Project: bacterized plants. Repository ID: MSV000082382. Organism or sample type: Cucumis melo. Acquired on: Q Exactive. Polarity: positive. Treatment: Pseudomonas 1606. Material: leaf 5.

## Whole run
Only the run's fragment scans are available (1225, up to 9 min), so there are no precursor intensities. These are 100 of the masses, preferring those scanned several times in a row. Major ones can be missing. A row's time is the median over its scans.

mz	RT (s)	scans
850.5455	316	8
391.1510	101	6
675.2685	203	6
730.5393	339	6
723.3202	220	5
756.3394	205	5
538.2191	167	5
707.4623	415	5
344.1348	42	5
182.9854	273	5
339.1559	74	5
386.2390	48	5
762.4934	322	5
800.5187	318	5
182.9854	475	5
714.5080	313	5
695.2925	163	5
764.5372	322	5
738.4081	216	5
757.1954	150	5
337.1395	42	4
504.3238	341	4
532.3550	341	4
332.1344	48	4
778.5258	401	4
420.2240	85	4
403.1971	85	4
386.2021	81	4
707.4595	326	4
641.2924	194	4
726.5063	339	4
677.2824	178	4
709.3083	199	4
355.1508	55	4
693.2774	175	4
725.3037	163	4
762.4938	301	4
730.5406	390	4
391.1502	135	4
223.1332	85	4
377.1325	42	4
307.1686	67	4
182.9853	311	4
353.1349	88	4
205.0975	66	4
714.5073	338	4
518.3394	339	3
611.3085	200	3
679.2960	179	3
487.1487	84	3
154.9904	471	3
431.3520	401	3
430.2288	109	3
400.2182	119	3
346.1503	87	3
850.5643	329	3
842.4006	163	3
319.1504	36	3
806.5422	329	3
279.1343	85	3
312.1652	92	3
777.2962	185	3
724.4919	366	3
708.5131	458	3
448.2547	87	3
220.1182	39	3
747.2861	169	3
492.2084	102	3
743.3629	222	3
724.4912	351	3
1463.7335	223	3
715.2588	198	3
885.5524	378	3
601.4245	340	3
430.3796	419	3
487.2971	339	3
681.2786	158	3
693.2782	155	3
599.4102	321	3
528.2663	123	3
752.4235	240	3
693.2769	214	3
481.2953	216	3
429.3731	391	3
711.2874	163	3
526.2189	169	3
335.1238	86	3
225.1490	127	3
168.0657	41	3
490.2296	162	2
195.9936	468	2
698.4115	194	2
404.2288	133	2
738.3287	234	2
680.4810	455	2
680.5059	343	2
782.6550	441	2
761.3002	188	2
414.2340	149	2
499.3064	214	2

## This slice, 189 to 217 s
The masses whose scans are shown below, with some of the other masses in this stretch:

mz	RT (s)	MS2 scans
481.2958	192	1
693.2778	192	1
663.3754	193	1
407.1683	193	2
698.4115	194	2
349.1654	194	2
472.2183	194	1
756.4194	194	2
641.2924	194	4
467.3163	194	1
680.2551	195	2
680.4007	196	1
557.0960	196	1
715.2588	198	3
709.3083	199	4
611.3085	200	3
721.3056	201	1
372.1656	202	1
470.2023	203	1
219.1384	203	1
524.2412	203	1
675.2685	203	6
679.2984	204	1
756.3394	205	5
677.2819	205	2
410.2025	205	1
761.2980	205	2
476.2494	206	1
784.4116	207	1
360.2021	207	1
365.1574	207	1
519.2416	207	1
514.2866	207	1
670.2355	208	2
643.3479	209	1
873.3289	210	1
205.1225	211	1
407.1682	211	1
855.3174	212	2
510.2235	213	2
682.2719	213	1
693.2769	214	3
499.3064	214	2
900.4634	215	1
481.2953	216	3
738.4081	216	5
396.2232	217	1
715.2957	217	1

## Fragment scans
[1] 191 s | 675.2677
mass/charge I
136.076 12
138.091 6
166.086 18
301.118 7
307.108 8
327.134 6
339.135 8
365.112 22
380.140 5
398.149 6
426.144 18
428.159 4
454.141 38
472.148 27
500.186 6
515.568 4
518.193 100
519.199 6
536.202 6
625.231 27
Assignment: Ion C35H39N4O10+, likely [M+H]+ of C35H38N4O10; structure open. Class: Tetrapyrroles and derivatives.
Peaks:
  m/z 625.231 C34H33N4O8+
  m/z 536.202 C28H30N3O8+ (loss of C7H9NO2)
  m/z 518.193 C28H28N3O7+ (loss of C7H11NO3)
  m/z 500.186 C33H26NO4+
  m/z 472.148 C23H24N2O9+•
  m/z 454.141 C26H20N3O5+
  m/z 428.159 C25H22N3O4+
  m/z 426.144 C25H20N3O4+
  m/z 398.149 C24H20N3O3+
  m/z 380.140 C24H18N3O2+
  m/z 365.112 C20H17N2O5+
  m/z 339.135 C19H19N2O4+
  m/z 327.134 C18H19N2O4+
  m/z 307.108 C18H15N2O3+
  m/z 301.118 C16H17N2O4+
  m/z 166.086 C9H12NO2+
  m/z 138.091 C8H12NO+
  m/z 136.076 C8H10NO+

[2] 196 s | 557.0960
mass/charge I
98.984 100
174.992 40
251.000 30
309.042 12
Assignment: Candidate ion formulas, none certain: C21H28NaO12P2+ 0.20.

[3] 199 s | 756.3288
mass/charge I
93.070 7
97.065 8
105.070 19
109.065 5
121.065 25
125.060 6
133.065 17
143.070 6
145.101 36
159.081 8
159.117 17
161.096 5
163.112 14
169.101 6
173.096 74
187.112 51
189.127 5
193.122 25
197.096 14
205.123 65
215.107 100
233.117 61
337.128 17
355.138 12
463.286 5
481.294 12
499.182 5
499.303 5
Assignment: Formula C32H50O19 ([M+NH4]+), rings plus double bonds: 8. No structure assigned.
Peaks:
  m/z 481.294 C30H41O5+
  m/z 463.286 C30H39O4+
  m/z 355.138 C17H23O8+
  m/z 337.128 C17H21O7+
  m/z 233.117 C14H17O3+
  m/z 215.107 C14H15O2+
  m/z 205.123 C13H17O2+
  m/z 197.096 C14H13O+
  m/z 193.122 C12H17O2+
  m/z 189.127 C13H17O+
  m/z 187.112 C13H15O+
  m/z 173.096 C12H13O+
  m/z 169.101 C13H13+
  m/z 163.112 C11H15O+
  m/z 161.096 C11H13O+
  m/z 159.117 C12H15+
  m/z 159.081 C11H11O+
  m/z 145.101 C11H13+
  m/z 143.070 C7H11O3+
  m/z 133.065 C9H9O+
  m/z 125.060 C7H9O2+
  m/z 121.065 C8H9O+
  m/z 109.065 C7H9O+
  m/z 105.070 C8H9+
  m/z 97.065 C6H9O+
  m/z 93.070 C7H9+

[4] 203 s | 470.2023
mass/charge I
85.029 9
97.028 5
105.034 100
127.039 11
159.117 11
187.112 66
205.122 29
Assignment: Ion C22H32NO10+, likely [M+NH4]+ of C22H28O10; structure open.
Peaks:
  m/z 205.122 C13H17O2+
  m/z 187.112 C13H15O+
  m/z 159.117 C12H15+
  m/z 127.039 C6H7O3+
  m/z 105.034 C7H5O+
  m/z 97.028 C5H5O2+
  m/z 85.029 C4H5O2+

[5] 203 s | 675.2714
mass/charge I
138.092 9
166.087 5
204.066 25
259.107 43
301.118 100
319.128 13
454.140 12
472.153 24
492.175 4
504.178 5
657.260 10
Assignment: Formula C35H41F3N2O6S ([M+H]+), rings plus double bonds: 15. No structure assigned.
Peaks:
  m/z 657.260 C35H40F3N2O5S+ (loss of H2O)

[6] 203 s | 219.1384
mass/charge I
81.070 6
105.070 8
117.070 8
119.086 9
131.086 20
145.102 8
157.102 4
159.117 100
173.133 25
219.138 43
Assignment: Composition C14H19O2+; not identified further.
Peaks:
  m/z 219.138 C14H19O2+ (precursor)
  m/z 173.133 C13H17+ (loss of CH2O2)
  m/z 159.117 C12H15+ (loss of C2H4O2)
  m/z 157.102 C12H13+ (loss of C2H6O2)
  m/z 145.102 C11H13+ (loss of C3H6O2)
  m/z 131.086 C10H11+ (loss of C4H8O2)
  m/z 119.086 C9H11+ (loss of C5H8O2)
  m/z 117.070 C9H9+ (loss of C5H10O2)
  m/z 105.070 C8H9+ (loss of C6H10O2)
  m/z 81.070 C6H9+ (loss of C8H10O2)

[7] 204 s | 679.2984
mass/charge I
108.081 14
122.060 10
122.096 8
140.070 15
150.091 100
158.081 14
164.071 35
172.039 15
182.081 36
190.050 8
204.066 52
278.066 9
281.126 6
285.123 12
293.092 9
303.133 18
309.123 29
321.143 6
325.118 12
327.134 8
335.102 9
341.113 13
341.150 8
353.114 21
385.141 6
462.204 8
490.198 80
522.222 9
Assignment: Ion C35H43N4O10+, likely [M+H]+ of C35H42N4O10; structure open. Class: Tetrapyrroles and derivatives.
Peaks:
  m/z 490.198 C27H28N3O6+ (loss of C8H15NO4)
  m/z 385.141 C20H21N2O6+
  m/z 353.114 C19H17N2O5+
  m/z 341.150 C19H21N2O4+
  m/z 341.113 C18H17N2O5+
  m/z 335.102 C19H15N2O4+
  m/z 327.134 C18H19N2O4+
  m/z 325.118 C18H17N2O4+
  m/z 309.123 C18H17N2O3+
  m/z 303.133 C16H19N2O4+
  m/z 293.092 C17H13N2O3+
  m/z 285.123 C16H17N2O3+
  m/z 278.066 C13H12NO6+
  m/z 204.066 C11H10NO3+
  m/z 190.050 C10H8NO3+
  m/z 182.081 C9H12NO3+
  m/z 172.039 C10H6NO2+
  m/z 164.071 C9H10NO2+
  m/z 158.081 C7H12NO3+
  m/z 150.091 C9H12NO+
  m/z 140.070 C7H10NO2+
  m/z 122.096 C8H12N+
  m/z 122.060 C7H8NO+
  m/z 108.081 C7H10N+

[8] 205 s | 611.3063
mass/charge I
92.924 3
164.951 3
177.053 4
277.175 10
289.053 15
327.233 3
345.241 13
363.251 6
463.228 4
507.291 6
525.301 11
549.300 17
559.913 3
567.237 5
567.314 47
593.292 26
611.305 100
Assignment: Ion C29H48NaO12+, likely [M+Na]+ of C29H48O12; structure open. Class: Prenol lipids.
Peaks:
  m/z 611.305 C29H48NaO12+ (precursor)
  m/z 593.292 C29H46NaO11+ (loss of H2O)
  m/z 567.314 C28H48NaO10+ (loss of CO2)
  m/z 507.291 C26H44NaO8+ (loss of C3H4O4)
  m/z 363.251 C20H36NaO4+
  m/z 345.241 C20H34NaO3+
  m/z 327.233 C22H31O2+
  m/z 289.053 C9H14NaO9+
  m/z 177.053 C8H10NaO3+

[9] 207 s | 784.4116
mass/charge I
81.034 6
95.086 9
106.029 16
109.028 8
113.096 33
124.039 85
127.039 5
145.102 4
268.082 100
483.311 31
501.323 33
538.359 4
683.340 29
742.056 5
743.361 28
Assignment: Low-mass fragments fit 124.039 C6H6NO2+, 113.096 C7H13O+, 109.028 C6H5O2+, 95.086 C7H11+, 81.034 C5H5O+.

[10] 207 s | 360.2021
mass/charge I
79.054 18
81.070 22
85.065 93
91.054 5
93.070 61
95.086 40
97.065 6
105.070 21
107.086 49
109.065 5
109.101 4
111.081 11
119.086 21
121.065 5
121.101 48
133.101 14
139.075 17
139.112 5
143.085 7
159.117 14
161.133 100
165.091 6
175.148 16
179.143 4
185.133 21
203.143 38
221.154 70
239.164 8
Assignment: Ion C17H30NO7+, likely [M+NH4]+ of C17H26O7; structure open. Another ion of the same compound would help confirm this.
Peaks:
  m/z 239.164 C14H23O3+ (loss of C3H7NO4)
  m/z 221.154 C14H21O2+ (loss of C3H9NO5)
  m/z 203.143 C14H19O+
  m/z 185.133 C14H17+
  m/z 179.143 C12H19O+ (loss of C5H11NO6)
  m/z 175.148 C13H19+ (loss of C4H11NO7)
  m/z 165.091 C10H13O2+ (loss of C7H17NO5)
  m/z 161.133 C12H17+ (loss of C5H13NO7)
  m/z 159.117 C12H15+
  m/z 143.085 C11H11+
  m/z 139.112 C9H15O+
  m/z 139.075 C8H11O2+
  m/z 133.101 C10H13+
  m/z 121.101 C9H13+
  m/z 121.065 C8H9O+
  m/z 119.086 C9H11+
  m/z 111.081 C7H11O+
  m/z 109.101 C8H13+
  m/z 109.065 C7H9O+
  m/z 107.086 C8H11+
  m/z 105.070 C8H9+
  m/z 97.065 C6H9O+
  m/z 95.086 C7H11+
  m/z 93.070 C7H9+
  m/z 91.054 C7H7+
  m/z 85.065 C5H9O+
  m/z 81.070 C6H9+
  m/z 79.054 C6H7+

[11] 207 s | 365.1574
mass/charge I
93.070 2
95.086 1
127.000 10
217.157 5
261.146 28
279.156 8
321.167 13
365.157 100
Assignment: Appears at about the same time as scan 10, and the two masses fit one molecule, C17H26O7, as [M+NH4]+ there and [M+Na]+ here. That would make the ion C17H26NaO7+.
Peaks:
  m/z 365.157 C17H26NaO7+ (precursor)
  m/z 321.167 C16H26NaO5+ (loss of CO2)
  m/z 279.156 C14H24NaO4+ (loss of C3H2O3)
  m/z 261.146 C14H22NaO3+ (loss of C3H4O4)
  m/z 217.157 C13H22NaO+ (loss of C4H4O6)
  m/z 127.000 C3H4NaO4+
  m/z 95.086 C7H11+
  m/z 93.070 C7H9+

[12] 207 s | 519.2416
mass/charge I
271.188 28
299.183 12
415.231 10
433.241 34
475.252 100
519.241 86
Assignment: Ion C22H40NaO12+, likely [M+Na]+ of C22H40O12; structure open.
Peaks:
  m/z 519.241 C22H40NaO12+ (precursor)
  m/z 475.252 C21H40NaO10+ (loss of CO2)
  m/z 433.241 C19H38NaO9+ (loss of C3H2O3)
  m/z 299.183 C14H28NaO5+
  m/z 271.188 C13H28NaO4+

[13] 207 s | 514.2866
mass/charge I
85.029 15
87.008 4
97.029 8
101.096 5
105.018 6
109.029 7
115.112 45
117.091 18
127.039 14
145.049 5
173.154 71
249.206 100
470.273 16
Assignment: Elutes with scan 12, and together they fit one molecule, C22H40O12, as [M+Na]+ there and [M+NH4]+ here. That would make the ion C22H44NO12+.
Peaks:
  m/z 249.206 C13H29O4+
  m/z 173.154 C10H21O2+
  m/z 145.049 C6H9O4+
  m/z 127.039 C6H7O3+
  m/z 117.091 C6H13O2+
  m/z 115.112 C7H15O+
  m/z 109.029 C6H5O2+
  m/z 105.018 C3H5O4+
  m/z 101.096 C6H13O+
  m/z 97.029 C5H5O2+
  m/z 87.008 C3H3O3+
  m/z 85.029 C4H5O2+

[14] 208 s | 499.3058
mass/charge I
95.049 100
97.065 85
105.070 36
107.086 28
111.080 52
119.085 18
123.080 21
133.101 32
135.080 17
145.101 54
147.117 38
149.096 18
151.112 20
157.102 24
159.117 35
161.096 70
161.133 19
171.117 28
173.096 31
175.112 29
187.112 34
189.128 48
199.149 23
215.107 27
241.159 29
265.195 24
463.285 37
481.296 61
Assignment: Composition C30H43O6+; not identified further. Class: Steroids and steroid derivatives.
Peaks:
  m/z 481.296 C30H41O5+ (loss of H2O)
  m/z 463.285 C30H39O4+ (loss of 2 H2O)
  m/z 265.195 C20H25+
  m/z 241.159 C17H21O+
  m/z 215.107 C14H15O2+
  m/z 199.149 C15H19+
  m/z 189.128 C13H17O+
  m/z 187.112 C13H15O+
  m/z 175.112 C12H15O+
  m/z 173.096 C12H13O+
  m/z 171.117 C13H15+
  m/z 161.133 C12H17+
  m/z 161.096 C11H13O+
  m/z 159.117 C12H15+
  m/z 157.102 C12H13+
  m/z 151.112 C10H15O+
  m/z 149.096 C10H13O+
  m/z 147.117 C11H15+
  m/z 145.101 C11H13+
  m/z 135.080 C9H11O+
  m/z 133.101 C10H13+
  m/z 123.080 C8H11O+
  m/z 119.085 C9H11+
  m/z 111.080 C7H11O+
  m/z 107.086 C8H11+
  m/z 105.070 C8H9+
  m/z 97.065 C6H9O+
  m/z 95.049 C6H7O+

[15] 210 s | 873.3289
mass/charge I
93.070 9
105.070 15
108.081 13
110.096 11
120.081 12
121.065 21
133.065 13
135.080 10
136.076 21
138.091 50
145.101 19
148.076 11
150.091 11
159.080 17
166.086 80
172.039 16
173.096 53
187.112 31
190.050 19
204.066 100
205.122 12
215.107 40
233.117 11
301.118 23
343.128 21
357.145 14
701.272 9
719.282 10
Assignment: Low-mass fragments fit 150.091 C9H12NO+, 145.101 C11H13+, 138.091 C8H12NO+, 136.076 C8H10NO+, 121.065 C8H9O+, 120.081 C8H10N+, 110.096 C7H12N+, 108.081 C7H10N+, 105.070 C8H9+, 93.070 C7H9+. Commonly read as 136.076 (tyrosine immonium), though other structures fit.

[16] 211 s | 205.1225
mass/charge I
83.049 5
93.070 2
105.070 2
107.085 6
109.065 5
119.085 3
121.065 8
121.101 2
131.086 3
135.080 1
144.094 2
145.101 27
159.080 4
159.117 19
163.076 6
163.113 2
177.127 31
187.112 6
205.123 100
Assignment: Composition C13H17O2+; not identified further. Possibly formed in the source.
Peaks:
  m/z 205.123 C13H17O2+ (precursor)
  m/z 187.112 C13H15O+ (loss of H2O)
  m/z 177.127 C12H17O+ (loss of CO)
  m/z 163.076 C10H11O2+ (loss of C3H6)
  m/z 159.117 C12H15+ (loss of CH2O2)
  m/z 159.080 C11H11O+ (loss of C2H6O)
  m/z 145.101 C11H13+ (loss of C2H4O2)
  m/z 135.080 C9H11O+ (loss of C4H6O)
  m/z 131.086 C10H11+ (loss of C3H6O2)
  m/z 121.101 C9H13+ (loss of C4H4O2)
  m/z 121.065 C8H9O+ (loss of C5H8O)
  m/z 119.085 C9H11+ (loss of C4H6O2)
  m/z 109.065 C7H9O+ (loss of C6H8O)
  m/z 107.085 C8H11+ (loss of C5H6O2)
  m/z 105.070 C8H9+ (loss of C5H8O2)
  m/z 93.070 C7H9+ (loss of C6H8O2)
  m/z 83.049 C5H7O+ (loss of C8H10O)

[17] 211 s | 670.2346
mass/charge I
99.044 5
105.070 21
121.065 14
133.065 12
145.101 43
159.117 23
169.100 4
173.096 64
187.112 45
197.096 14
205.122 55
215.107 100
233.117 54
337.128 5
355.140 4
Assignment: Ion formula probably C30H40NO16+.
Peaks:
  m/z 355.140 C17H23O8+
  m/z 337.128 C17H21O7+
  m/z 233.117 C14H17O3+
  m/z 215.107 C14H15O2+
  m/z 205.122 C13H17O2+
  m/z 197.096 C14H13O+
  m/z 187.112 C13H15O+
  m/z 173.096 C12H13O+
  m/z 169.100 C13H13+
  m/z 159.117 C12H15+
  m/z 145.101 C11H13+
  m/z 133.065 C9H9O+
  m/z 121.065 C8H9O+
  m/z 105.070 C8H9+
  m/z 99.044 C5H7O2+

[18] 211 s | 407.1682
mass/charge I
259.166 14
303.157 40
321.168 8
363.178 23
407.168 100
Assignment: Ion C19H28NaO8+, likely [M+Na]+ of C19H28O8; structure open.
Peaks:
  m/z 407.168 C19H28NaO8+ (precursor)
  m/z 363.178 C18H28NaO6+ (loss of CO2)
  m/z 321.168 C16H26NaO5+ (loss of C3H2O3)
  m/z 303.157 C16H24NaO4+ (loss of C3H4O4)
  m/z 259.166 C15H24NaO2+ (loss of C4H4O6)

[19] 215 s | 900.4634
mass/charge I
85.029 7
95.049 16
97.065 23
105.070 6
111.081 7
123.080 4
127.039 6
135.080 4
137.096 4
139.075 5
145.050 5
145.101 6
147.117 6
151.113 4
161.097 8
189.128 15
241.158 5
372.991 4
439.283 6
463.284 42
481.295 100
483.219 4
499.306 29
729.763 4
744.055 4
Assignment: Ion C44H70NO18+, likely [M+NH4]+ of C44H66O18; structure open. Class: Steroids and steroid derivatives. This scan alone may not settle the call.
Peaks:
  m/z 499.306 C30H43O6+
  m/z 481.295 C30H41O5+
  m/z 463.284 C30H39O4+
  m/z 439.283 C28H39O4+
  m/z 241.158 C17H21O+
  m/z 189.128 C13H17O+
  m/z 161.097 C11H13O+
  m/z 151.113 C10H15O+
  m/z 147.117 C11H15+
  m/z 145.101 C11H13+
  m/z 145.050 C6H9O4+
  m/z 139.075 C8H11O2+
  m/z 137.096 C9H13O+
  m/z 135.080 C9H11O+
  m/z 127.039 C6H7O3+
  m/z 123.080 C8H11O+
  m/z 111.081 C7H11O+
  m/z 105.070 C8H9+
  m/z 97.065 C6H9O+
  m/z 95.049 C6H7O+
  m/z 85.029 C4H5O2+

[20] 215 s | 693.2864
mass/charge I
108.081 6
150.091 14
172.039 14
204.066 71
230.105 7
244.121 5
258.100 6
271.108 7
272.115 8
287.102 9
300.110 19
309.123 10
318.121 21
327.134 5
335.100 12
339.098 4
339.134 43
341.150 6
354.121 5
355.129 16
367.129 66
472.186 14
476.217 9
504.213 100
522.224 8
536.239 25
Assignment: Low-mass fragments fit 150.091 C9H12NO+, 108.081 C7H10N+. Candidate ion formulas, none certain: C33H45N2O14+ 0.20.

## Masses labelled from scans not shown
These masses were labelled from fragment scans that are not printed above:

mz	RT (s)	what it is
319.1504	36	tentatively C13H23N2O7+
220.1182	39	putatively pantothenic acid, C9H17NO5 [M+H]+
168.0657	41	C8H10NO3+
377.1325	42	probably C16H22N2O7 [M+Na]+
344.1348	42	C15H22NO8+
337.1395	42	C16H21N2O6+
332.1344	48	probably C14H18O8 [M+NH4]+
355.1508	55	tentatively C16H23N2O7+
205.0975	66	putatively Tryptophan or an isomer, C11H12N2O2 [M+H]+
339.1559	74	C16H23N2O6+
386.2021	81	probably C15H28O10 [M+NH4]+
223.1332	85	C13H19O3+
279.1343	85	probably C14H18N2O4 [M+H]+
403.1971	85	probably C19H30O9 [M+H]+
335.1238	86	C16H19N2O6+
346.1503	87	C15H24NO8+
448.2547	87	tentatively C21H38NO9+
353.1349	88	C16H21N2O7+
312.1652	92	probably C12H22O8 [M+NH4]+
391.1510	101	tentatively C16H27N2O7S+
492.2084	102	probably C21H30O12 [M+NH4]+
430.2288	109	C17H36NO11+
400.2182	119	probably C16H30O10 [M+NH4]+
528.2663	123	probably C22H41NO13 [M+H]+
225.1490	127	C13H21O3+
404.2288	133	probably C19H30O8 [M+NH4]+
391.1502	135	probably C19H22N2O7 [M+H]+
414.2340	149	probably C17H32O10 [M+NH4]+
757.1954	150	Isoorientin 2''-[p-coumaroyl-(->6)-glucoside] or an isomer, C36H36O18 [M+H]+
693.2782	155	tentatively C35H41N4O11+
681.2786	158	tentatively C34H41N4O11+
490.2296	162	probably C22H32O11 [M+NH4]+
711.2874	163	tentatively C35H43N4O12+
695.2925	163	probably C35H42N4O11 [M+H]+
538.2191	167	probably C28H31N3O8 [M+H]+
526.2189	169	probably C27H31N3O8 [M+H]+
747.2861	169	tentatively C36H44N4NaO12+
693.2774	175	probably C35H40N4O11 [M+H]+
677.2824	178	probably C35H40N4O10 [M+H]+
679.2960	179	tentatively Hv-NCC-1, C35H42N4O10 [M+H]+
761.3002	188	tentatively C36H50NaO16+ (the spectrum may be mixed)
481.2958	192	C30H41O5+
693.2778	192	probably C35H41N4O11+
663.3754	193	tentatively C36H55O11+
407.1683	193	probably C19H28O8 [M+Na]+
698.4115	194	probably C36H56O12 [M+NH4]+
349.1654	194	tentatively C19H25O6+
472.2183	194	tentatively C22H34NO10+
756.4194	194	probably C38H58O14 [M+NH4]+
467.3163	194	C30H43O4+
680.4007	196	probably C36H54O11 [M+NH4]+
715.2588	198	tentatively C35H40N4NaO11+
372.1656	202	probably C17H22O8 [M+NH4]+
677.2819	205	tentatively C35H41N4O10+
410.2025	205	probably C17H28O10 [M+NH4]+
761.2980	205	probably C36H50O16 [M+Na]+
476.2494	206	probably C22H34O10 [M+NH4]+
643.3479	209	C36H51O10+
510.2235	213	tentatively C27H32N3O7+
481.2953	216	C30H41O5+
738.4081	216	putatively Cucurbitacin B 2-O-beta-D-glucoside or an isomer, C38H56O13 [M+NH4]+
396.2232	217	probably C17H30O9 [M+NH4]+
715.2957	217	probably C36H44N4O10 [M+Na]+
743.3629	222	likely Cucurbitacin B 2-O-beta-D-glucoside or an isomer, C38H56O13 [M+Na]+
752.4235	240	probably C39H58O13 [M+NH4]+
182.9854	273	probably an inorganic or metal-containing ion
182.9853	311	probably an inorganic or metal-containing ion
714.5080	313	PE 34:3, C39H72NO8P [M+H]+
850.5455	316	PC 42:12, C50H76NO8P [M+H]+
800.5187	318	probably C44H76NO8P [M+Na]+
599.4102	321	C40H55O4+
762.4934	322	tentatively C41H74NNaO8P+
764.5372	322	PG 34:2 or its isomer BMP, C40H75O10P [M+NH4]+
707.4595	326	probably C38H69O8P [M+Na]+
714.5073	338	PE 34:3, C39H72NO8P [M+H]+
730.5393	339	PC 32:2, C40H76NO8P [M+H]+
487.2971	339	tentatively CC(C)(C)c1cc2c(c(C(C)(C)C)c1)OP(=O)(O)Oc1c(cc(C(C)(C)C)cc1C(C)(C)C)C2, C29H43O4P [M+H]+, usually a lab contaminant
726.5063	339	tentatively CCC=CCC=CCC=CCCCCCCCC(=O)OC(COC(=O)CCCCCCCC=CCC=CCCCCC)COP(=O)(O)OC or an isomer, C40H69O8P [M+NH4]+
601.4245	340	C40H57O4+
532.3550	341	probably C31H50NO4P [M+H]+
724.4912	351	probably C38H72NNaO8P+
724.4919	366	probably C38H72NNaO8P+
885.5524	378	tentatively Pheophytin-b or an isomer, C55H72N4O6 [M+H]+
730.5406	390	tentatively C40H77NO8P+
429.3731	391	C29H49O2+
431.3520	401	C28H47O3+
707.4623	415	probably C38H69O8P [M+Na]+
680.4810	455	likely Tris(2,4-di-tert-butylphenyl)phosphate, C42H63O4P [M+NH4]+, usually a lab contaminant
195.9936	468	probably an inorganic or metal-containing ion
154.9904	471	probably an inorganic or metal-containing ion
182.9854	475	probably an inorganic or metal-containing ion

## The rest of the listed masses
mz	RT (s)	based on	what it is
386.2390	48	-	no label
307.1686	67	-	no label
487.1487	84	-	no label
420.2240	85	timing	probably [M+NH4]+ of the molecule that gives 403.1971 (C19H30O9)
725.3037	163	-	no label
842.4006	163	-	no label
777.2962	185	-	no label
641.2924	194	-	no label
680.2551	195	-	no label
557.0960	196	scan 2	no label
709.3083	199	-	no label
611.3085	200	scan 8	probably C29H48O12 [M+Na]+
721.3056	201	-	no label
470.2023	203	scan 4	probably C22H28O10 [M+NH4]+
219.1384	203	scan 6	C14H19O2+
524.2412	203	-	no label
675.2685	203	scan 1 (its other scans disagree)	probably C35H38N4O10 [M+H]+
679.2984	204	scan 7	probably C35H42N4O10 [M+H]+
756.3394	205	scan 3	probably C32H50O19 [M+NH4]+
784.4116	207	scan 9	no label
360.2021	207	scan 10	probably C17H26O7 [M+NH4]+
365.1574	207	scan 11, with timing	probably [M+Na]+ of the molecule that gives 360.2021 (C17H26O7)
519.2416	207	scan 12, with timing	probably [M+Na]+ of the molecule that gives 514.2866 (C22H40O12)
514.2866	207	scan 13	probably C22H40O12 [M+NH4]+
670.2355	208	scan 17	tentatively C30H40NO16+
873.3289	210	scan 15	no label
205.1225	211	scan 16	C13H17O2+
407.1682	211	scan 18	probably C19H28O8 [M+Na]+
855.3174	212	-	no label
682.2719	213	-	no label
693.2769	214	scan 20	no label
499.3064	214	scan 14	C30H43O6+
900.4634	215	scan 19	probably C44H66O18 [M+NH4]+
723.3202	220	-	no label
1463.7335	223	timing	probably [2M+Na]+ of the molecule that gives 743.3629 (likely Cucurbitacin B 2-O-beta-D-glucoside or an isomer)
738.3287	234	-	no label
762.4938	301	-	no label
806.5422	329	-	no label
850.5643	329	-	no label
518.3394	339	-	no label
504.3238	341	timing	probably [M+NH4]+ of the molecule that gives 487.2971 (C29H43O4P), usually a lab contaminant
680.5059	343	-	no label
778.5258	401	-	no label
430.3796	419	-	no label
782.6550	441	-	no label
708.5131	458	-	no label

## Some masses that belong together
- At 85 s, 2 masses probably come from one molecule, C19H30O9: 403.1971 [M+H]+ and 420.2240 [M+NH4]+.
- At 207 s, 2 masses probably come from one molecule, C17H26O7: 360.2021 [M+NH4]+ and 365.1574 [M+Na]+.
- At 207 s, 2 masses probably come from one molecule, C22H40O12: 514.2866 [M+NH4]+ and 519.2416 [M+Na]+.
- At 222 s, 2 masses probably come from one molecule, likely Cucurbitacin B 2-O-beta-D-glucoside or an isomer (C38H56O13): 743.3629 [M+Na]+ and 1463.7335 [2M+Na]+.
- At 339 s, 2 masses probably come from one molecule, tentatively CC(C)(C)c1cc2c(c(C(C)(C)C)c1)OP(=O)(O)Oc1c(cc(C(C)(C)C)cc1C(C)(C)C)C2 (C29H43O4P), usually a lab contaminant: 487.2971 [M+H]+ and 504.3238 [M+NH4]+.